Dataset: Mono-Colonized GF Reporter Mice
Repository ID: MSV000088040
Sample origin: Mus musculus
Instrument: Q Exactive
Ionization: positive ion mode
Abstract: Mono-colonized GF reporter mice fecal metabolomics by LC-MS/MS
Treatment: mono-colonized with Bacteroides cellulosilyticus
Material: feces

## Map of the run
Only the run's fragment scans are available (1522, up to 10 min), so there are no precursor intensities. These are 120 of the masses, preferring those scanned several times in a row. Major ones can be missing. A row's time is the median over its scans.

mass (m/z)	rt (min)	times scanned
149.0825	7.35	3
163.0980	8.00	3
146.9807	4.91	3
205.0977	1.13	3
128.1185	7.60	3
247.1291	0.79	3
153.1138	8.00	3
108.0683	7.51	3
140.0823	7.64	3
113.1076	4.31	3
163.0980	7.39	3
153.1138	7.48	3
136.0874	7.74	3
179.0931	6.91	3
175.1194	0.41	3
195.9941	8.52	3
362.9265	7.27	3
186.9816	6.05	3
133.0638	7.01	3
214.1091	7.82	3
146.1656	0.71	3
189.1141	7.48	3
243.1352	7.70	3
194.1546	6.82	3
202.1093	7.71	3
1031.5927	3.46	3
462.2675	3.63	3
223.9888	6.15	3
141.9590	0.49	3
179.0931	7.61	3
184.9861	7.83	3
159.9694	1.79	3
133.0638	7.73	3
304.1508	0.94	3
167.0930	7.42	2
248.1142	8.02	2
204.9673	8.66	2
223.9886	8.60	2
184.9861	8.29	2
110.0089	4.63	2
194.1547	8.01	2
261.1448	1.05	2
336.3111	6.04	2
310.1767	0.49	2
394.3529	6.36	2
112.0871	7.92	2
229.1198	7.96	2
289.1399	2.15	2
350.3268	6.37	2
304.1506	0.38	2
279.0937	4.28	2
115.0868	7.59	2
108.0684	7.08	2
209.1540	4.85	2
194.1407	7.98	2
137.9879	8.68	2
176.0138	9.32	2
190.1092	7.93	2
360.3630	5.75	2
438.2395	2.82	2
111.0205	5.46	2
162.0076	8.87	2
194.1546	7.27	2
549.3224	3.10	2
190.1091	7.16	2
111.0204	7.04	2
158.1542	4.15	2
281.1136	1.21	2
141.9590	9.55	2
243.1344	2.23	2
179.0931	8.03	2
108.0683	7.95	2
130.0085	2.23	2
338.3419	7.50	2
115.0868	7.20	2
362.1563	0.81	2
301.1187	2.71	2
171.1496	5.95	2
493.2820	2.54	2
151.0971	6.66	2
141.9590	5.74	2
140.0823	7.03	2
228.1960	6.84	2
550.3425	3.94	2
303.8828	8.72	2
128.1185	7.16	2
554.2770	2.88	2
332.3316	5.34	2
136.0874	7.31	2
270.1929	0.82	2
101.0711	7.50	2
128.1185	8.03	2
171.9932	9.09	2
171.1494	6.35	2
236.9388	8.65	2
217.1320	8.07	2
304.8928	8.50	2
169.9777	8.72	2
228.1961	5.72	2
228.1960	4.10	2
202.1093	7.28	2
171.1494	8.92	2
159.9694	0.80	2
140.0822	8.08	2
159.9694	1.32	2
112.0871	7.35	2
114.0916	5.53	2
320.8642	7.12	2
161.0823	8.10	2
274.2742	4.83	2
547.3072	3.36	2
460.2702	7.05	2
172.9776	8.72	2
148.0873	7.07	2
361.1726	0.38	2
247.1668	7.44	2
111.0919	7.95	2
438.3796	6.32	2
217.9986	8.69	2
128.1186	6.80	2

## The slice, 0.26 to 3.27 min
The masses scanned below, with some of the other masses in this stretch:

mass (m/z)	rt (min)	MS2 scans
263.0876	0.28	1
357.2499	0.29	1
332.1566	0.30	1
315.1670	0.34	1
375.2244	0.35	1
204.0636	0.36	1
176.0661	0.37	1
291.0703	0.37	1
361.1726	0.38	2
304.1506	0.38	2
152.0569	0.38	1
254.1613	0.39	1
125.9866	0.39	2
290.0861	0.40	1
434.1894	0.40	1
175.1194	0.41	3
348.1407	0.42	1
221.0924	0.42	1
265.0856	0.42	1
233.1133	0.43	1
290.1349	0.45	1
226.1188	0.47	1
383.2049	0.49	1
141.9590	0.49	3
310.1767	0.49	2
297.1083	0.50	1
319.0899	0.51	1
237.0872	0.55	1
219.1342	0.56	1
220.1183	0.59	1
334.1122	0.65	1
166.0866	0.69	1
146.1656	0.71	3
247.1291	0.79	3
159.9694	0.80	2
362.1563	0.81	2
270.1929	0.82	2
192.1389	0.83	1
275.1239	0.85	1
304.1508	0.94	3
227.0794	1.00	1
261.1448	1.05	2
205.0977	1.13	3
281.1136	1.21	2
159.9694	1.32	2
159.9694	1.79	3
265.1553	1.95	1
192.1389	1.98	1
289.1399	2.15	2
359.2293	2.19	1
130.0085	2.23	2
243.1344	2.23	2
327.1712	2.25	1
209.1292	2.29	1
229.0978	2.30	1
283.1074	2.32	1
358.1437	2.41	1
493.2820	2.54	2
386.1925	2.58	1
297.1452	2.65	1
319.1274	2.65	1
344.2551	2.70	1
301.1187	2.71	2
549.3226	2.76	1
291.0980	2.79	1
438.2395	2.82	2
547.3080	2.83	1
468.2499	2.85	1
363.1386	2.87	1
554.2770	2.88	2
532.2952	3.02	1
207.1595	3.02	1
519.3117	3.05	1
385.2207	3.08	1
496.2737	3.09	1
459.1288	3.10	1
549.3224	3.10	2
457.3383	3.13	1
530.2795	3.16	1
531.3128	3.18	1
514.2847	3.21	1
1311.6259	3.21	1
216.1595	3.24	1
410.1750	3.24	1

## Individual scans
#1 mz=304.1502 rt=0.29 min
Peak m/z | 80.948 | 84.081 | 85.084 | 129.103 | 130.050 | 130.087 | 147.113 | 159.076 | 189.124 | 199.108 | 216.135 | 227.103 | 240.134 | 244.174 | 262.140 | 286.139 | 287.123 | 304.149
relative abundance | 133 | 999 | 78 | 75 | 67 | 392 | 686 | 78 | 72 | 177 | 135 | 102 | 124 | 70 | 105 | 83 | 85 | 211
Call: Ion C12H22N3O6+, likely [M+H]+ of C12H21N3O6; structure open. (p = 0.97). Likely class: Carboxylic acids and derivatives.
Peaks:
- 84.081: C5H10N+
- 129.103: C6H13N2O+
- 130.050: C5H8NO3+
- 130.087: C6H12NO2+
- 147.113: C6H15N2O2+
- 159.076: C6H11N2O3+
- 189.124: C8H17N2O3+
- 199.108: C9H15N2O3+
- 216.135: C9H18N3O3+
- 227.103: C10H15N2O4+
- 240.134: C11H18N3O3+
- 262.140: C10H20N3O5+
- 286.139: C12H20N3O5+
- 287.123: C12H19N2O6+
- 304.149: C12H22N3O6+ precursor

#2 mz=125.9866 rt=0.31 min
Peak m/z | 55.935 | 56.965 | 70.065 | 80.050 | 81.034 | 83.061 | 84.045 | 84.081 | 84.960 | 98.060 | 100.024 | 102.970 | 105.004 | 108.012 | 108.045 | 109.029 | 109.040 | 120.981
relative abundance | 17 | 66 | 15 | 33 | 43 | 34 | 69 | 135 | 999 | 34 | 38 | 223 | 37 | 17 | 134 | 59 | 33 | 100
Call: Reads as calcium adduct ion (CaC3H4NO2+). (p = 0.65)

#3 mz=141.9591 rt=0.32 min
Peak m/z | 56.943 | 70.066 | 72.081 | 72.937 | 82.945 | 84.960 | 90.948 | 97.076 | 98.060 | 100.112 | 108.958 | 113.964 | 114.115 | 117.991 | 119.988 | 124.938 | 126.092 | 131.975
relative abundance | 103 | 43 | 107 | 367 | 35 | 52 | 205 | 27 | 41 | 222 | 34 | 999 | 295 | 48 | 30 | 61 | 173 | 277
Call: Likely inorganic or metal-containing ion. (p = 0.80)

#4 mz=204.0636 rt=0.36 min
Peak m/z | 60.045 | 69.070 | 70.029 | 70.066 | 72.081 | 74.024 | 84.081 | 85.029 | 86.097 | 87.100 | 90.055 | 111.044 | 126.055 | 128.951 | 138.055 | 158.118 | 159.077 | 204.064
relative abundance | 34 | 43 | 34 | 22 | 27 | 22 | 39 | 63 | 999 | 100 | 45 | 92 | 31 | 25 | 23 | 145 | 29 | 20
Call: Small ions: 111.044 C6H7O2+, 85.029 C4H5O2+.

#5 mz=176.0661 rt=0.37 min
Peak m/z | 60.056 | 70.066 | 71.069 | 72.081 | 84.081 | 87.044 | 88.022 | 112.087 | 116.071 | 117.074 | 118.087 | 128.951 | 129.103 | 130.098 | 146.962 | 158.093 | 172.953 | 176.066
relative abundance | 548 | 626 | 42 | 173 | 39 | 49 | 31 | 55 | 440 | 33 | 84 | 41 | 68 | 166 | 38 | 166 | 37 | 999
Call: Tentative formulas, best first: C5H10N3O4+, score 0.11.

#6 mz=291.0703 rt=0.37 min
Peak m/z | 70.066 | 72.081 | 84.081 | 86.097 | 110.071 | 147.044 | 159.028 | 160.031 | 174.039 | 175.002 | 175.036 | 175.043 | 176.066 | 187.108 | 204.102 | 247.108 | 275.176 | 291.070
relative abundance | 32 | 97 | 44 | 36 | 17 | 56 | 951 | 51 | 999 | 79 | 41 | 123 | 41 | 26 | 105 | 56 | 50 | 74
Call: [M+Na]+ of C10H12N4O5; a weak lead is Inosine, O=c1nc[nH]c2c1ncn2C1OC(CO)C(O)C1O or something close to it. (p = 0.69).
Chance of each structure for C10H12N4O5 [M+Na]+:
- Inosine, O=c1nc[nH]c2c1ncn2C1OC(CO)C(O)C1O, p=35%
- other, p=65%
Peaks:
- 72.081: C4H10N+
- 84.081: C5H10N+
- 159.028: C5H4N4NaO+
- 174.039: C4H6N4O4+•
- 175.036: C5H7N2O5+
- 291.070: C10H12N4NaO5+ precursor

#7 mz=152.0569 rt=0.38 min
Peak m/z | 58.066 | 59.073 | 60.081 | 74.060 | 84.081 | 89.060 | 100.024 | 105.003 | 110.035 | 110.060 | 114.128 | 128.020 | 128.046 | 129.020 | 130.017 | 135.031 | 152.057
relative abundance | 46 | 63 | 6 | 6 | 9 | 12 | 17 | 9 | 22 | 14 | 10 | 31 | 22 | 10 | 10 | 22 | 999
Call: Ion formula C5H6N5O+; adduct and structure open.

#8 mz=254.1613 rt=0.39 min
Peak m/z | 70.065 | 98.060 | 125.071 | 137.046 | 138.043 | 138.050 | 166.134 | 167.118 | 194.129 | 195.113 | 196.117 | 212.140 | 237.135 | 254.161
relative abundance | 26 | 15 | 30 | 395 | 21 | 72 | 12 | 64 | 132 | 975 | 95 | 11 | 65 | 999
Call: [M+H]+ of C11H19N5O2; a weak lead is Verpacamide A, NC(N)=NCCCC1NC(=O)C2CCCN2C1=O or something close to it. (p = 0.51). Likely class: Carboxylic acids and derivatives.
Peaks:
- 137.046: C5H5N4O+
- 167.118: C9H15N2O+
- 194.129: C10H16N3O+
- 195.113: C10H15N2O2+
- 237.135: C11H17N4O2+
- 254.161: C11H20N5O2+ precursor

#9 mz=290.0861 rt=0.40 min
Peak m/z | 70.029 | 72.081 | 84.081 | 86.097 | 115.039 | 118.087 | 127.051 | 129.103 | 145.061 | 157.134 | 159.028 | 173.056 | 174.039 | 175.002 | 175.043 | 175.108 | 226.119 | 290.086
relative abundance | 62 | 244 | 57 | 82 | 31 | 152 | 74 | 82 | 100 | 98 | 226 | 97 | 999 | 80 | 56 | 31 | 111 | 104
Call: Ion C10H13N5NaO4+, likely [M+Na]+ of C10H13N5O4; structure open. (p = 0.73).
Chance of each structure for C10H13N5O4 [M+Na]+:
- 2'-Deoxyguanosine, N=c1nc(O)c2ncn(C3CC(O)C(CO)O3)c2[nH]1, p=28%
- Nn1cnc2c(ncn2C2CC(O)C(CO)O2)c1=O, p=11%
- Oxetanocin G, N=c1nc(O)c2ncn(C3OC(CO)C3CO)c2[nH]1, p=4%
- Nc1nc(=O)c2ncn(C3OC(CO)CC3O)c2[nH]1, p=3%
- other, p=54%
Peaks:
- 70.029: C3H4NO+
- 72.081: C4H10N+
- 84.081: C5H10N+
- 127.051: C5H7N2O2+
- 145.061: C5H9N2O3+
- 159.028: C5H4N4NaO+
- 173.056: C6H9N2O4+
- 174.039: C5H5N5NaO+
- 290.086: C10H13N5NaO4+ precursor

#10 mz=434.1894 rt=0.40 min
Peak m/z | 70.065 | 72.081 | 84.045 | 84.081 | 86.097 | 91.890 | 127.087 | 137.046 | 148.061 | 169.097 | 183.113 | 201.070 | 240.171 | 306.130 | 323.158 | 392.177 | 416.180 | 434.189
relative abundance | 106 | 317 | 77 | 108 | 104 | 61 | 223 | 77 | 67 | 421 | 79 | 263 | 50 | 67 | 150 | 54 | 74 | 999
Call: Ion C17H32N5O4S2+, likely [M+H]+ of C17H31N5O4S2; structure open. This scan alone may not settle the call. (p = 0.81).
Peaks:
- 70.065: C4H8N+
- 72.081: C4H10N+
- 84.045: C4H6NO+
- 84.081: C5H10N+
- 86.097: C5H12N+
- 127.087: C6H11N2O+
- 148.061: C5H10NO4+
- 169.097: C8H13N2O2+
- 183.113: C9H15N2O2+
- 240.171: C12H22N3O2+
- 306.130: C12H24N3O2S2+
- 323.158: C12H27N4O2S2+
- 416.180: C17H30N5O3S2+
- 434.189: C17H32N5O4S2+ precursor

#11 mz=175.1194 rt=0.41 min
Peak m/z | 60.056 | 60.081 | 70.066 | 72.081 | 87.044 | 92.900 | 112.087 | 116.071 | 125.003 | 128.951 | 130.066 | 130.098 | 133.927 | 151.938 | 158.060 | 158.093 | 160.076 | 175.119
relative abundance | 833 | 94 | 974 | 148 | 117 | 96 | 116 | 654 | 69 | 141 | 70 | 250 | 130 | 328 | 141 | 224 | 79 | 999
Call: [M+H]+ of C6H14N4O2. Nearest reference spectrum Arginine, N=C(N)NCCCC(N)C(=O)O; the fit is partial, so an isomer is as likely.
Peaks:
- 70.066: C4H8N+
- 72.081: C4H10N+
- 112.087: C5H10N3+
- 116.071: C5H10NO2+
- 130.098: C5H12N3O+
- 158.093: C6H12N3O2+
- 175.119: C6H15N4O2+ precursor

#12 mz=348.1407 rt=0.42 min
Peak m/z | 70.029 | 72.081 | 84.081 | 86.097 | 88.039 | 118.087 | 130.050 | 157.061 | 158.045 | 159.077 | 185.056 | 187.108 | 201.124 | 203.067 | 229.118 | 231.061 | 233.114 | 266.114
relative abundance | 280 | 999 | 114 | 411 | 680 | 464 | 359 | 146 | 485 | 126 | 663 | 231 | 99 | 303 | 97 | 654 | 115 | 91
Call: Ion C13H22N3O8+, likely [M+H]+ of C13H21N3O8; structure open. (p = 1.00).
Chance of each structure for C13H21N3O8 [M+H]+:
- Asp-Asp-Val, CC(C)C(NC(=O)C(CC(=O)O)NC(=O)C(N)CC(=O)O)C(=O)O, p=47%
- other, p=53%
Peaks:
- 70.029: C3H4NO+
- 72.081: C4H10N+
- 84.081: C5H10N+
- 86.097: C5H12N+
- 88.039: C3H6NO2+
- 118.087: C5H12NO2+
- 130.050: C5H8NO3+
- 157.061: C6H9N2O3+
- 158.045: C6H8NO4+
- 159.077: C6H11N2O3+
- 185.056: C7H9N2O4+
- 187.108: C8H15N2O3+
- 201.124: C9H17N2O3+
- 203.067: C7H11N2O5+
- 229.118: C10H17N2O4+
- 231.061: C8H11N2O6+
- 233.114: C9H17N2O5+
- 266.114: C12H16N3O4+

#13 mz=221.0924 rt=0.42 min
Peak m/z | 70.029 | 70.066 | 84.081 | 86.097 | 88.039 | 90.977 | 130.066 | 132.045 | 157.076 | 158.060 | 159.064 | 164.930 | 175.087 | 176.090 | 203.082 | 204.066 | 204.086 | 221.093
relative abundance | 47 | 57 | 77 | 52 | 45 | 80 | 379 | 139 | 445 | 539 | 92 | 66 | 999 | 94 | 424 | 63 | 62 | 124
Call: Ion C11H13N2O3+, likely [M+H]+ of C11H12N2O3; structure open. (p = 0.96).
Chance of each structure for C11H12N2O3 [M+H]+:
- Oxindolylalanine, NC(CC1C(=O)Nc2ccccc21)C(=O)O, p=38%
- 2-amino-3-(3-hydroxyindol-3-yl)propanoic acid, NC(CC1(O)C=Nc2ccccc21)C(=O)O, p=6%
- O=CC1CC2(O)c3ccccc3NC2(O)N1, p=4%
- other, p=52%
Peaks:
- 70.029: C3H4NO+
- 70.066: C4H8N+
- 84.081: C5H10N+
- 88.039: C3H6NO2+
- 130.066: C9H8N+
- 132.045: C8H6NO+
- 157.076: C10H9N2+
- 158.060: C10H8NO+
- 175.087: C10H11N2O+
- 203.082: C11H11N2O2+
- 204.066: C11H10NO3+
- 221.093: C11H13N2O3+ precursor

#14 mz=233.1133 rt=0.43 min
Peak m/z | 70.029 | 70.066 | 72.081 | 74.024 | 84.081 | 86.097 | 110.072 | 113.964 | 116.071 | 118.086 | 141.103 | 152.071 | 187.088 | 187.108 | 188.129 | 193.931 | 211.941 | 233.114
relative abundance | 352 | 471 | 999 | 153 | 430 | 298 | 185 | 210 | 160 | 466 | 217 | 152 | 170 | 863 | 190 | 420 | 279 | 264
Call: Ion C9H17N2O5+, likely [M+H]+ of C9H16N2O5; structure open. (p = 0.97).
Peaks:
- 70.029: C3H4NO+
- 70.066: C4H8N+
- 72.081: C4H10N+
- 74.024: C2H4NO2+
- 84.081: C5H10N+
- 86.097: C5H12N+
- 116.071: C5H10NO2+
- 118.086: C5H12NO2+
- 141.103: C7H13N2O+
- 152.071: C8H10NO2+
- 187.108: C8H15N2O3+
- 233.114: C9H17N2O5+ precursor

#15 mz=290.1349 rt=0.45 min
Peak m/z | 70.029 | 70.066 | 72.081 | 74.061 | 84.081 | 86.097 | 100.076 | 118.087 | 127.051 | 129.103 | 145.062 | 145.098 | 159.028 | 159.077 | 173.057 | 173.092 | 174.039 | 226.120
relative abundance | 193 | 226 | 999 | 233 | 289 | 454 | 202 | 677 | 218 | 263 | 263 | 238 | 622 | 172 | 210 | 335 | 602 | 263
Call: Ion C11H20N3O6+, likely [M+H]+ of C11H19N3O6; structure open. (p = 0.97).
Chance of each structure for C11H19N3O6 [M+H]+:
- Asp-Gly-Val, CC(C)C(NC(=O)CNC(=O)C(N)CC(=O)O)C(=O)O, p=49%
- other, p=51%
Peaks:
- 70.029: C3H4NO+
- 70.066: C4H8N+
- 72.081: C4H10N+
- 74.061: C3H8NO+
- 84.081: C5H10N+
- 86.097: C5H12N+
- 100.076: C5H10NO+
- 118.087: C5H12NO2+
- 127.051: C5H7N2O2+
- 129.103: C6H13N2O+
- 145.062: C5H9N2O3+
- 145.098: C6H13N2O2+
- 159.028: C4H5N3O4+•
- 159.077: C6H11N2O3+
- 173.057: C6H9N2O4+
- 173.092: C7H13N2O3+
- 226.120: C10H16N3O3+

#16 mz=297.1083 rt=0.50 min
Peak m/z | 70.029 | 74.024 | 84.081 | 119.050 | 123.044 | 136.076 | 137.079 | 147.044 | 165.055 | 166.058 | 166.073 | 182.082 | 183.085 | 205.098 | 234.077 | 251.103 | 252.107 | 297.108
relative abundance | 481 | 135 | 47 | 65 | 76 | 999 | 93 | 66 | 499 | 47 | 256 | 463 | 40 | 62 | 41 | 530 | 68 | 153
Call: [M+H]+ of C13H16N2O6; best candidate, uncertain: NC(CC(=O)NC(Cc1ccc(O)cc1)C(=O)O)C(=O)O. (p = 0.62).
Chance of each structure for C13H16N2O6 [M+H]+:
- NC(CC(=O)NC(Cc1ccc(O)cc1)C(=O)O)C(=O)O, p=62%
- Aspartyltyrosine, NC(CC(=O)O)C(=O)NC(Cc1ccc(O)cc1)C(=O)O, p=9%
- other, p=29%
Peaks:
- 70.029: C3H4NO+
- 74.024: C2H4NO2+
- 84.081: C5H10N+
- 119.050: C8H7O+
- 123.044: C7H7O2+
- 136.076: C8H10NO+
- 147.044: C9H7O2+
- 165.055: C9H9O3+
- 182.082: C9H12NO3+
- 205.098: C11H13N2O2+
- 234.077: C12H12NO4+
- 251.103: C12H15N2O4+
- 297.108: C13H17N2O6+ precursor

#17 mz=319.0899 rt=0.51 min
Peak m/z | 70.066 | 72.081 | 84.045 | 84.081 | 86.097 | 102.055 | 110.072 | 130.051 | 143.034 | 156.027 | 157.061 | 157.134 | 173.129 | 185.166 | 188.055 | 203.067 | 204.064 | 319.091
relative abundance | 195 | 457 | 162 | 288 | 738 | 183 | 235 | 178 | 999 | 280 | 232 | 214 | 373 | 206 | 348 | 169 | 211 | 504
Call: Elutes with scan 16, and the two masses fit one molecule, C13H16N2O6, as [M+H]+ there and [M+Na]+ here. So this ion is probably C13H16N2NaO6+.
Peaks:
- 70.066: C4H8N+
- 72.081: C4H10N+
- 84.045: C4H6NO+
- 84.081: C5H10N+
- 86.097: C5H12N+
- 102.055: C4H8NO2+
- 130.051: C5H8NO3+
- 143.034: C6H7O4+
- 156.027: C4H7NNaO4+
- 157.061: C6H9N2O3+
- 188.055: C7H10NO5+
- 203.067: C7H11N2O5+
- 204.064: C9H11NNaO3+
- 319.091: C13H16N2NaO6+ precursor

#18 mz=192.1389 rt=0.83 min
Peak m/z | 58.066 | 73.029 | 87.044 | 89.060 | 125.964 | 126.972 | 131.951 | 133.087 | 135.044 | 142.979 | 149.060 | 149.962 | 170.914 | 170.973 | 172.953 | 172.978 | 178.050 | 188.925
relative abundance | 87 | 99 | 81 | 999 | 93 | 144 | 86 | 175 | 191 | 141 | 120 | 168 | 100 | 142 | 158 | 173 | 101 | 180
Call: Tentative composition C12H18NO+. This scan alone may not settle the call. Much of the strong signal is not assigned to this ion.

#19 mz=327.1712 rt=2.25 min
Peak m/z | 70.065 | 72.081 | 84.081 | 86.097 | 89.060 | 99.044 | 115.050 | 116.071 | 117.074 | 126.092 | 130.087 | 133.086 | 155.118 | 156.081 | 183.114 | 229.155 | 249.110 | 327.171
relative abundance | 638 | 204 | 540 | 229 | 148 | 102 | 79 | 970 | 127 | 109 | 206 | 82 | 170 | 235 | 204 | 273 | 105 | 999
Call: Tentative formulas, best first: C19H23N2O3+, score 0.69. The first would be C19H22N2O3 as [M+H]+. Under C19H23N2O3+: peaks explained: 183.114 C9H15N2O2+, 156.081 C11H10N+, 155.118 C8H15N2O+, 130.087 C6H12NO2+, 126.092 C7H12NO+, 116.071 C5H10NO2+, 115.050 C4H7N2O2+, 99.044 C5H7O2+, 86.097 C5H12N+, 84.081 C5H10N+, 72.081 C4H10N+, 70.065 C4H8N+.

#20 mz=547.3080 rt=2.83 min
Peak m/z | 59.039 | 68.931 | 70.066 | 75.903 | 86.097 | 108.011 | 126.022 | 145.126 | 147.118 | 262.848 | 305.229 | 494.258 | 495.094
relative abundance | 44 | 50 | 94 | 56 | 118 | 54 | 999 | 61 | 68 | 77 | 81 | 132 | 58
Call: Tentative composition C26H47N2O8S+. This scan alone may not settle the call. (p = 0.59).
Peaks:
- 70.066: C4H8N+
- 86.097: C5H12N+
- 108.011: C2H6NO2S+
- 126.022: C2H8NO3S+
- 147.118: C11H15+
- 305.229: C23H29+
- 494.258: C26H40NO6S+

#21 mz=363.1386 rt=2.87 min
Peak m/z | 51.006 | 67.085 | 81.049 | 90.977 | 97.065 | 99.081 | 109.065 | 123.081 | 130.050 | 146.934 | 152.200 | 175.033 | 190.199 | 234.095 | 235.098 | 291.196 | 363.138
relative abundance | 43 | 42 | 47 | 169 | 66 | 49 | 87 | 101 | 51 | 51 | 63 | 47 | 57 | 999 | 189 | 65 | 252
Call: Mass differences fit C5H7NO3 to 234.095. Small ions: 130.050 C5H8NO3+, 123.081 C8H11O+, 109.065 C7H9O+, 97.065 C6H9O+.

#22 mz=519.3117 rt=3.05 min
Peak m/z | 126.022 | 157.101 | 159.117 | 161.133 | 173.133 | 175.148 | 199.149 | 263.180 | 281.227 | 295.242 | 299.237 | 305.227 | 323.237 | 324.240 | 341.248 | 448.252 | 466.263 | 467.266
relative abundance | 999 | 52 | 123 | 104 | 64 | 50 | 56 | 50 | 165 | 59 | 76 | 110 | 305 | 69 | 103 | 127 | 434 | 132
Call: Ion C25H47N2O7S+, likely [M+NH4]+ of C25H43NO7S; structure open. (p = 0.95). Likely class: Steroids and steroid derivatives.
Chance of each structure for C25H43NO7S [M+NH4]+:
- CC(CC(=O)NCCS(=O)(=O)O)C1CCC2C3C(O)CC4CC(O)CCC4(C)C3CC(O)C12C, p=16%
- CC(CC(=O)NCCS(=O)(=O)O)C1CCC2C3C(O)C(O)C4CC(O)CCC4(C)C3CCC12C (in silico), p=12%
- CC12CCC(O)CC1CC(O)C1C2CC(O)C2(C)C(CCCC(=O)NCCS(=O)(=O)O)CCC12, p=4%
- other, p=68%
Peaks:
- 126.022: C2H8NO3S+
- 157.101: C12H13+
- 159.117: C12H15+
- 161.133: C12H17+
- 173.133: C13H17+
- 175.148: C13H19+
- 199.149: C15H19+
- 281.227: C21H29+
- 295.242: C22H31+
- 341.248: C23H33O2+
- 448.252: C25H38NO4S+
- 466.263: C25H40NO5S+

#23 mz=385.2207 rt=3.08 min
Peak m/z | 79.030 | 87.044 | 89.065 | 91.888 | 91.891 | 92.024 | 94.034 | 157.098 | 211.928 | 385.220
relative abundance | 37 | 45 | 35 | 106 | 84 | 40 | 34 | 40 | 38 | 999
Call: Tentative composition C18H34NaO7+. Another ion of the same compound would help confirm this.

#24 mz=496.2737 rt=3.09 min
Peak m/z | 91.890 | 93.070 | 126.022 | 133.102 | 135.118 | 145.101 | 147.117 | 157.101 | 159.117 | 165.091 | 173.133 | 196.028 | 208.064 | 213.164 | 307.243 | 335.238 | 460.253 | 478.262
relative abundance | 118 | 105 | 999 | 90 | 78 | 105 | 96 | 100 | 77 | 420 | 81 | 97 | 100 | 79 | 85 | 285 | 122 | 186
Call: Ion formula C26H42NO6S+; adduct and structure open. (p = 0.98). Likely class: Steroids and steroid derivatives.
Chance of each structure for C26H41NO6S [M+H]+:
- CC(CCC(=O)NCCS(=O)(=O)O)C1CCC2C3CCC4CC(O)CCC4(C)C3=CC(=O)C12C (in silico), p=6%
- CC(CCC(=O)NCCS(=O)(=O)O)C1CCC2C3C(=O)C=C4CC(O)CCC4(C)C3CCC12C (in silico), p=5%
- CC(CCC(=O)NCCS(=O)(=O)O)C1CCC2C3CC=C4CC(O)CCC4(C=O)C3CCC12C (in silico), p=3%
- other, p=86%
Peaks:
- 93.070: C7H9+
- 126.022: C2H8NO3S+
- 133.102: C10H13+
- 135.118: C10H15+
- 145.101: C11H13+
- 147.117: C11H15+
- 157.101: C12H13+
- 159.117: C12H15+
- 165.091: C10H13O2+
- 173.133: C13H17+
- 196.028: C5H10NO5S+
- 208.064: C7H14NO4S+
- 213.164: C16H21+
- 307.243: C23H31+
- 335.238: C24H31O+
- 460.253: C26H38NO4S+
- 478.262: C26H40NO5S+

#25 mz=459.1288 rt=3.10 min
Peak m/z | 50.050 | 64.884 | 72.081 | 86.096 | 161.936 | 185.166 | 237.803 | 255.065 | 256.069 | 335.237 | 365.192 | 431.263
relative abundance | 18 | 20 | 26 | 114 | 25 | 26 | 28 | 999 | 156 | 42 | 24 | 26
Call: Small ions: 86.096 C5H12N+. Tentative formulas, best first: C17H24N4O9P+, score 0.16.

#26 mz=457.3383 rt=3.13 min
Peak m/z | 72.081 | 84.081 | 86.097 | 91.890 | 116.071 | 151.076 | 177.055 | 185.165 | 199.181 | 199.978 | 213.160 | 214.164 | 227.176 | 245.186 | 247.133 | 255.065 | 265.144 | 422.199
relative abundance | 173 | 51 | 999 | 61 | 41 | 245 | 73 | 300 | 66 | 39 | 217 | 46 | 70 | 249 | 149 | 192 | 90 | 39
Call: Ion C23H45N4O5+, likely [M+H]+ of C23H44N4O5; structure open. (p = 0.98).
Peaks:
- 72.081: C4H10N+
- 84.081: C5H10N+
- 86.097: C5H12N+
- 116.071: C5H10NO2+
- 151.076: C9H11O2+
- 177.055: C10H9O3+
- 185.165: C10H21N2O+
- 199.181: C11H23N2O+
- 213.160: C11H21N2O2+
- 227.176: C12H23N2O2+
- 245.186: C12H25N2O3+
- 247.133: C15H19O3+

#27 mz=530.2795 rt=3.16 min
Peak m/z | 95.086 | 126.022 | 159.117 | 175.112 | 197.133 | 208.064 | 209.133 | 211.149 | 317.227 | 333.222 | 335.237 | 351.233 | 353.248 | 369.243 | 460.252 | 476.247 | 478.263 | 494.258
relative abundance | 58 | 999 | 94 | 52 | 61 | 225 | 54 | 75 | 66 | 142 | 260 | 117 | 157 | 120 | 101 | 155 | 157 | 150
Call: Tentative composition C26H44NO8S+. (p = 0.63).
Peaks:
- 95.086: C7H11+
- 126.022: C2H8NO3S+
- 159.117: C12H15+
- 175.112: C12H15O+
- 197.133: C15H17+
- 208.064: C7H14NO4S+
- 209.133: C16H17+
- 211.149: C16H19+
- 317.227: C24H29+
- 333.222: C24H29O+
- 335.237: C24H31O+
- 351.233: C24H31O2+
- 353.248: C24H33O2+
- 369.243: C24H33O3+
- 476.247: C26H38NO5S+
- 494.258: C26H40NO6S+

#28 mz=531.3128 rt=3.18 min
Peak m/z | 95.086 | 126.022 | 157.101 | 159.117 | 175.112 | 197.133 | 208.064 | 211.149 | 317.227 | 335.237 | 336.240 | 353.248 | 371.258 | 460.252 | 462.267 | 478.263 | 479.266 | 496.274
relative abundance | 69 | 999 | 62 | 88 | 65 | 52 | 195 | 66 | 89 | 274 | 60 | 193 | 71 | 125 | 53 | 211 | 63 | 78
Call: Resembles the [M+NH4]+ spectrum of taurohyocholic acid (CC(CCC(=O)NCCS(=O)(=O)O)C1CCC2C3C(O)C(O)C4CC(O)CCC4(C)C3CCC12C, m/z 533.3255); the precursor differs by -H2. 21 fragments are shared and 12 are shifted. Ion C26H47N2O7S+, neutral C26H43NO7S. Treat the relationship as a lead only.
Peaks:
- 95.086: C7H11+
- 126.022: C2H8NO3S+
- 157.101: C12H13+
- 159.117: C12H15+
- 175.112: C12H15O+
- 197.133: C15H17+
- 208.064: C7H14NO4S+
- 211.149: C16H19+

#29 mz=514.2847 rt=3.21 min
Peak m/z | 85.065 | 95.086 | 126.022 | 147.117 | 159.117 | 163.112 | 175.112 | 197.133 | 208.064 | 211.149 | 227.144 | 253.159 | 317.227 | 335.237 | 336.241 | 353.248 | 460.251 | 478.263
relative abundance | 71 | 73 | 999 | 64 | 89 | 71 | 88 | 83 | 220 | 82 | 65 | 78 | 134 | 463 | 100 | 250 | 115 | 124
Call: Comes out with scan 28, and the two masses fit one molecule, C26H43NO7S, as [M+NH4]+ there and [M+H]+ here. So this ion is probably C26H44NO7S+.
Peaks:
- 85.065: C5H9O+
- 95.086: C7H11+
- 126.022: C2H8NO3S+
- 147.117: C11H15+
- 159.117: C12H15+
- 163.112: C11H15O+
- 175.112: C12H15O+
- 197.133: C15H17+
- 208.064: C7H14NO4S+
- 211.149: C16H19+
- 227.144: C16H19O+
- 253.159: C18H21O+
- 317.227: C24H29+
- 335.237: C24H31O+
- 353.248: C24H33O2+
- 460.251: C26H38NO4S+
- 478.263: C26H40NO5S+

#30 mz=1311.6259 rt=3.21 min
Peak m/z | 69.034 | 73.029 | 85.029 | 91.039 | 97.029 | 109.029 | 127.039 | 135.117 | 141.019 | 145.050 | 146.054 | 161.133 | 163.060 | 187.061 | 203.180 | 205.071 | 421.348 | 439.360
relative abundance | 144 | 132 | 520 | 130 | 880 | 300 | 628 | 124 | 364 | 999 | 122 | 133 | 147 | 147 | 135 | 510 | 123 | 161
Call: Ion formula C61H99O30+; adduct and structure open. (p = 0.92).
Peaks:
- 69.034: C4H5O+
- 73.029: C3H5O2+
- 85.029: C4H5O2+
- 91.039: C3H7O3+
- 97.029: C5H5O2+
- 109.029: C6H5O2+
- 127.039: C6H7O3+
- 135.117: C10H15+
- 141.019: C6H5O4+
- 145.050: C6H9O4+
- 161.133: C12H17+
- 163.060: C6H11O5+
- 187.061: C8H11O5+
- 203.180: C15H23+
- 205.071: C8H13O6+
- 421.348: C30H45O+
- 439.360: C30H47O2+

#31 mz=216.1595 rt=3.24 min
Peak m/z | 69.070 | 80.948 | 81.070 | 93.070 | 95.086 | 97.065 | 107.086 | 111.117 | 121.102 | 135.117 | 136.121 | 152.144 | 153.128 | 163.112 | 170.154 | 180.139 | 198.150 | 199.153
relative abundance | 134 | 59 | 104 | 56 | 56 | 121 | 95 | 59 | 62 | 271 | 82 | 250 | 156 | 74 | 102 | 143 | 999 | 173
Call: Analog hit: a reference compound | CCCC(C)CC(CN)CC(=O)O | [M+H]+ | delta +27.9949 | +CO. (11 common, 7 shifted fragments) So [M+H]+ of C11H21NO3. The formula is firmer than the structure.
Peaks:
- 69.070: C5H9+
- 81.070: C6H9+
- 93.070: C7H9+
- 95.086: C7H11+
- 97.065: C6H9O+
- 107.086: C8H11+
- 111.117: C8H15+
- 135.117: C10H15+
- 152.144: C10H18N+
- 153.128: C10H17O+
- 163.112: C11H15O+
- 170.154: C10H20NO+
- 180.139: C11H18NO+
- 198.150: C11H20NO2+

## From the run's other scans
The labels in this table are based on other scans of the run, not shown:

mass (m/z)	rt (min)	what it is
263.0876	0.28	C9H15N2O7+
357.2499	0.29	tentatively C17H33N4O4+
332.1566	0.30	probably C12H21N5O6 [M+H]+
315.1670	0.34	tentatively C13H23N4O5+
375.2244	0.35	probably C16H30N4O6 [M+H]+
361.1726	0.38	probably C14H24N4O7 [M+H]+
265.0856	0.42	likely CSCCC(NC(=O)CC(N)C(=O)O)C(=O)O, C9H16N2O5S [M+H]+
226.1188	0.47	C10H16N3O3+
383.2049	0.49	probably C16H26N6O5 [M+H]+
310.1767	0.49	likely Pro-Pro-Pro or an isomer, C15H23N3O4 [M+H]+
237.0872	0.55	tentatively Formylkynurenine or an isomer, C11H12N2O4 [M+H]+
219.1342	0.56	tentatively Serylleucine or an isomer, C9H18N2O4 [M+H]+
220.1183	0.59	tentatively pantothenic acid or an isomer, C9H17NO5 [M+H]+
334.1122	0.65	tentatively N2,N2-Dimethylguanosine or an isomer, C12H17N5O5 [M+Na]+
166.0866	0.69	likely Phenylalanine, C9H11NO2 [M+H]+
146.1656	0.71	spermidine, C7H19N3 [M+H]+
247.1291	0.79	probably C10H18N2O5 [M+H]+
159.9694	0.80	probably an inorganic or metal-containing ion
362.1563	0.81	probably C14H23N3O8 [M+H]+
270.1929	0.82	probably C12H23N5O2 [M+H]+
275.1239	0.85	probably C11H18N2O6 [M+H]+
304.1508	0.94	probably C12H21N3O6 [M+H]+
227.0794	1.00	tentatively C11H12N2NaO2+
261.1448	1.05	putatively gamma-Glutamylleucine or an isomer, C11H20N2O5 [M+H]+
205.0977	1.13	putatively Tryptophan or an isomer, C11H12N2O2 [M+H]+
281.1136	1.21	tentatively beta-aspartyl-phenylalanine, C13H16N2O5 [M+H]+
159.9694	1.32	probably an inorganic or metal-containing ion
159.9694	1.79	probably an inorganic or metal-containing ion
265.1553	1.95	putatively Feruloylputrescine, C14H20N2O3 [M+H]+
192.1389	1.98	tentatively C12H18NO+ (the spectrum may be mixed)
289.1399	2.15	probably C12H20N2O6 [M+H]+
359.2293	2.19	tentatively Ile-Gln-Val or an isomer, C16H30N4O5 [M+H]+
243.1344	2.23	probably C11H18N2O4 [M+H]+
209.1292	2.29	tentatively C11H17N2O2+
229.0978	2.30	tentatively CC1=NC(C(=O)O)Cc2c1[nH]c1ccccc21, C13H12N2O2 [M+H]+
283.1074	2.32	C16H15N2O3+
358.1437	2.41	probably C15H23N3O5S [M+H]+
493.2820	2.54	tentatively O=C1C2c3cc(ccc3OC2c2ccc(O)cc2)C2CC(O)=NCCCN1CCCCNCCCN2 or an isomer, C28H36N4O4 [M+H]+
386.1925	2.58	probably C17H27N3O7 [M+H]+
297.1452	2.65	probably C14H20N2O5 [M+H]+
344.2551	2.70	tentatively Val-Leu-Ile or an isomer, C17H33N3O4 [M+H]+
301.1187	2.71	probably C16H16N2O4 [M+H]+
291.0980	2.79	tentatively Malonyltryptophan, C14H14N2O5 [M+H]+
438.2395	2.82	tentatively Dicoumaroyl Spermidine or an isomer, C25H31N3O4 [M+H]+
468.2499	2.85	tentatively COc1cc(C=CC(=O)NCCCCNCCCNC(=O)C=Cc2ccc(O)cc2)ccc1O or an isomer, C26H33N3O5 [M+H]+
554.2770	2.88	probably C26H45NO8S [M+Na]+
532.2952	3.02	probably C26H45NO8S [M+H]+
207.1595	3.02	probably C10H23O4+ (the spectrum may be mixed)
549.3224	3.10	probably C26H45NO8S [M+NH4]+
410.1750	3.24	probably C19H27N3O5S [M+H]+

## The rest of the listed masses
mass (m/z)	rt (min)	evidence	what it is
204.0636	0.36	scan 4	no label
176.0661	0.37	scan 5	no label
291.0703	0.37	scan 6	tentatively Inosine or an isomer, C10H12N4O5 [M+Na]+
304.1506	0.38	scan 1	probably C12H21N3O6 [M+H]+
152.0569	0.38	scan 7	probably C5H6N5O+
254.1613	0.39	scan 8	tentatively Verpacamide A or an isomer, C11H19N5O2 [M+H]+
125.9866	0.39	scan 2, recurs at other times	probably a calcium adduct ion (perhaps background, or a peak's tail)
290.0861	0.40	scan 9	probably C10H13N5O4 [M+Na]+
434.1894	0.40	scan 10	probably C17H31N5O4S2 [M+H]+
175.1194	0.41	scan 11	tentatively Arginine or an isomer, C6H14N4O2 [M+H]+
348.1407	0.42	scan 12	probably C13H21N3O8 [M+H]+
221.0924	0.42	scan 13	probably C11H12N2O3 [M+H]+
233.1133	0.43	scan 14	probably C9H16N2O5 [M+H]+
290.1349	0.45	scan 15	probably C11H19N3O6 [M+H]+
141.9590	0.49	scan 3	probably an inorganic or metal-containing ion
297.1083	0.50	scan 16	tentatively NC(CC(=O)NC(Cc1ccc(O)cc1)C(=O)O)C(=O)O, C13H16N2O6 [M+H]+
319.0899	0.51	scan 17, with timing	probably [M+Na]+ of the molecule that gives 297.1083 (tentatively NC(CC(=O)NC(Cc1ccc(O)cc1)C(=O)O)C(=O)O)
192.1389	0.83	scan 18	tentatively C12H18NO+ (the spectrum may be mixed)
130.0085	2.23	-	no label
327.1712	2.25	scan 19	no label
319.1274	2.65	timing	probably [M+Na]+ of the molecule that gives 297.1452 (C14H20N2O5)
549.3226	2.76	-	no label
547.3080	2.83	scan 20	tentatively C26H47N2O8S+
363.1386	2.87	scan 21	no label
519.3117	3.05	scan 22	probably C25H43NO7S [M+NH4]+
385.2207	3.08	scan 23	tentatively C18H34NaO7+
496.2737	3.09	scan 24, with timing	probably [M+H-2H2O]+ of the molecule that gives 549.3224 (C26H45NO8S)
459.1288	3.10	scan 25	no label
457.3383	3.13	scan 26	probably C23H44N4O5 [M+H]+
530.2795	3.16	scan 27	tentatively C26H44NO8S+
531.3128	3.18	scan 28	probably C26H43NO7S [M+NH4]+
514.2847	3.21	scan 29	C26H44NO7S+
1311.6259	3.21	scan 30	C61H99O30+
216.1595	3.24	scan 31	probably C11H21NO3 [M+H]+

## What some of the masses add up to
- At 0.50 min, 2 masses probably come from one molecule, tentatively NC(CC(=O)NC(Cc1ccc(O)cc1)C(=O)O)C(=O)O (C13H16N2O6): 297.1083 [M+H]+ and 319.0899 [M+Na]+.
- At 2.65 min, 2 masses probably come from one molecule, C14H20N2O5: 297.1452 [M+H]+ and 319.1274 [M+Na]+.
- At 3.10 min, 2 masses probably come from one molecule, C26H45NO8S: 549.3224 [M+NH4]+ and 496.2737 [M+H-2H2O]+.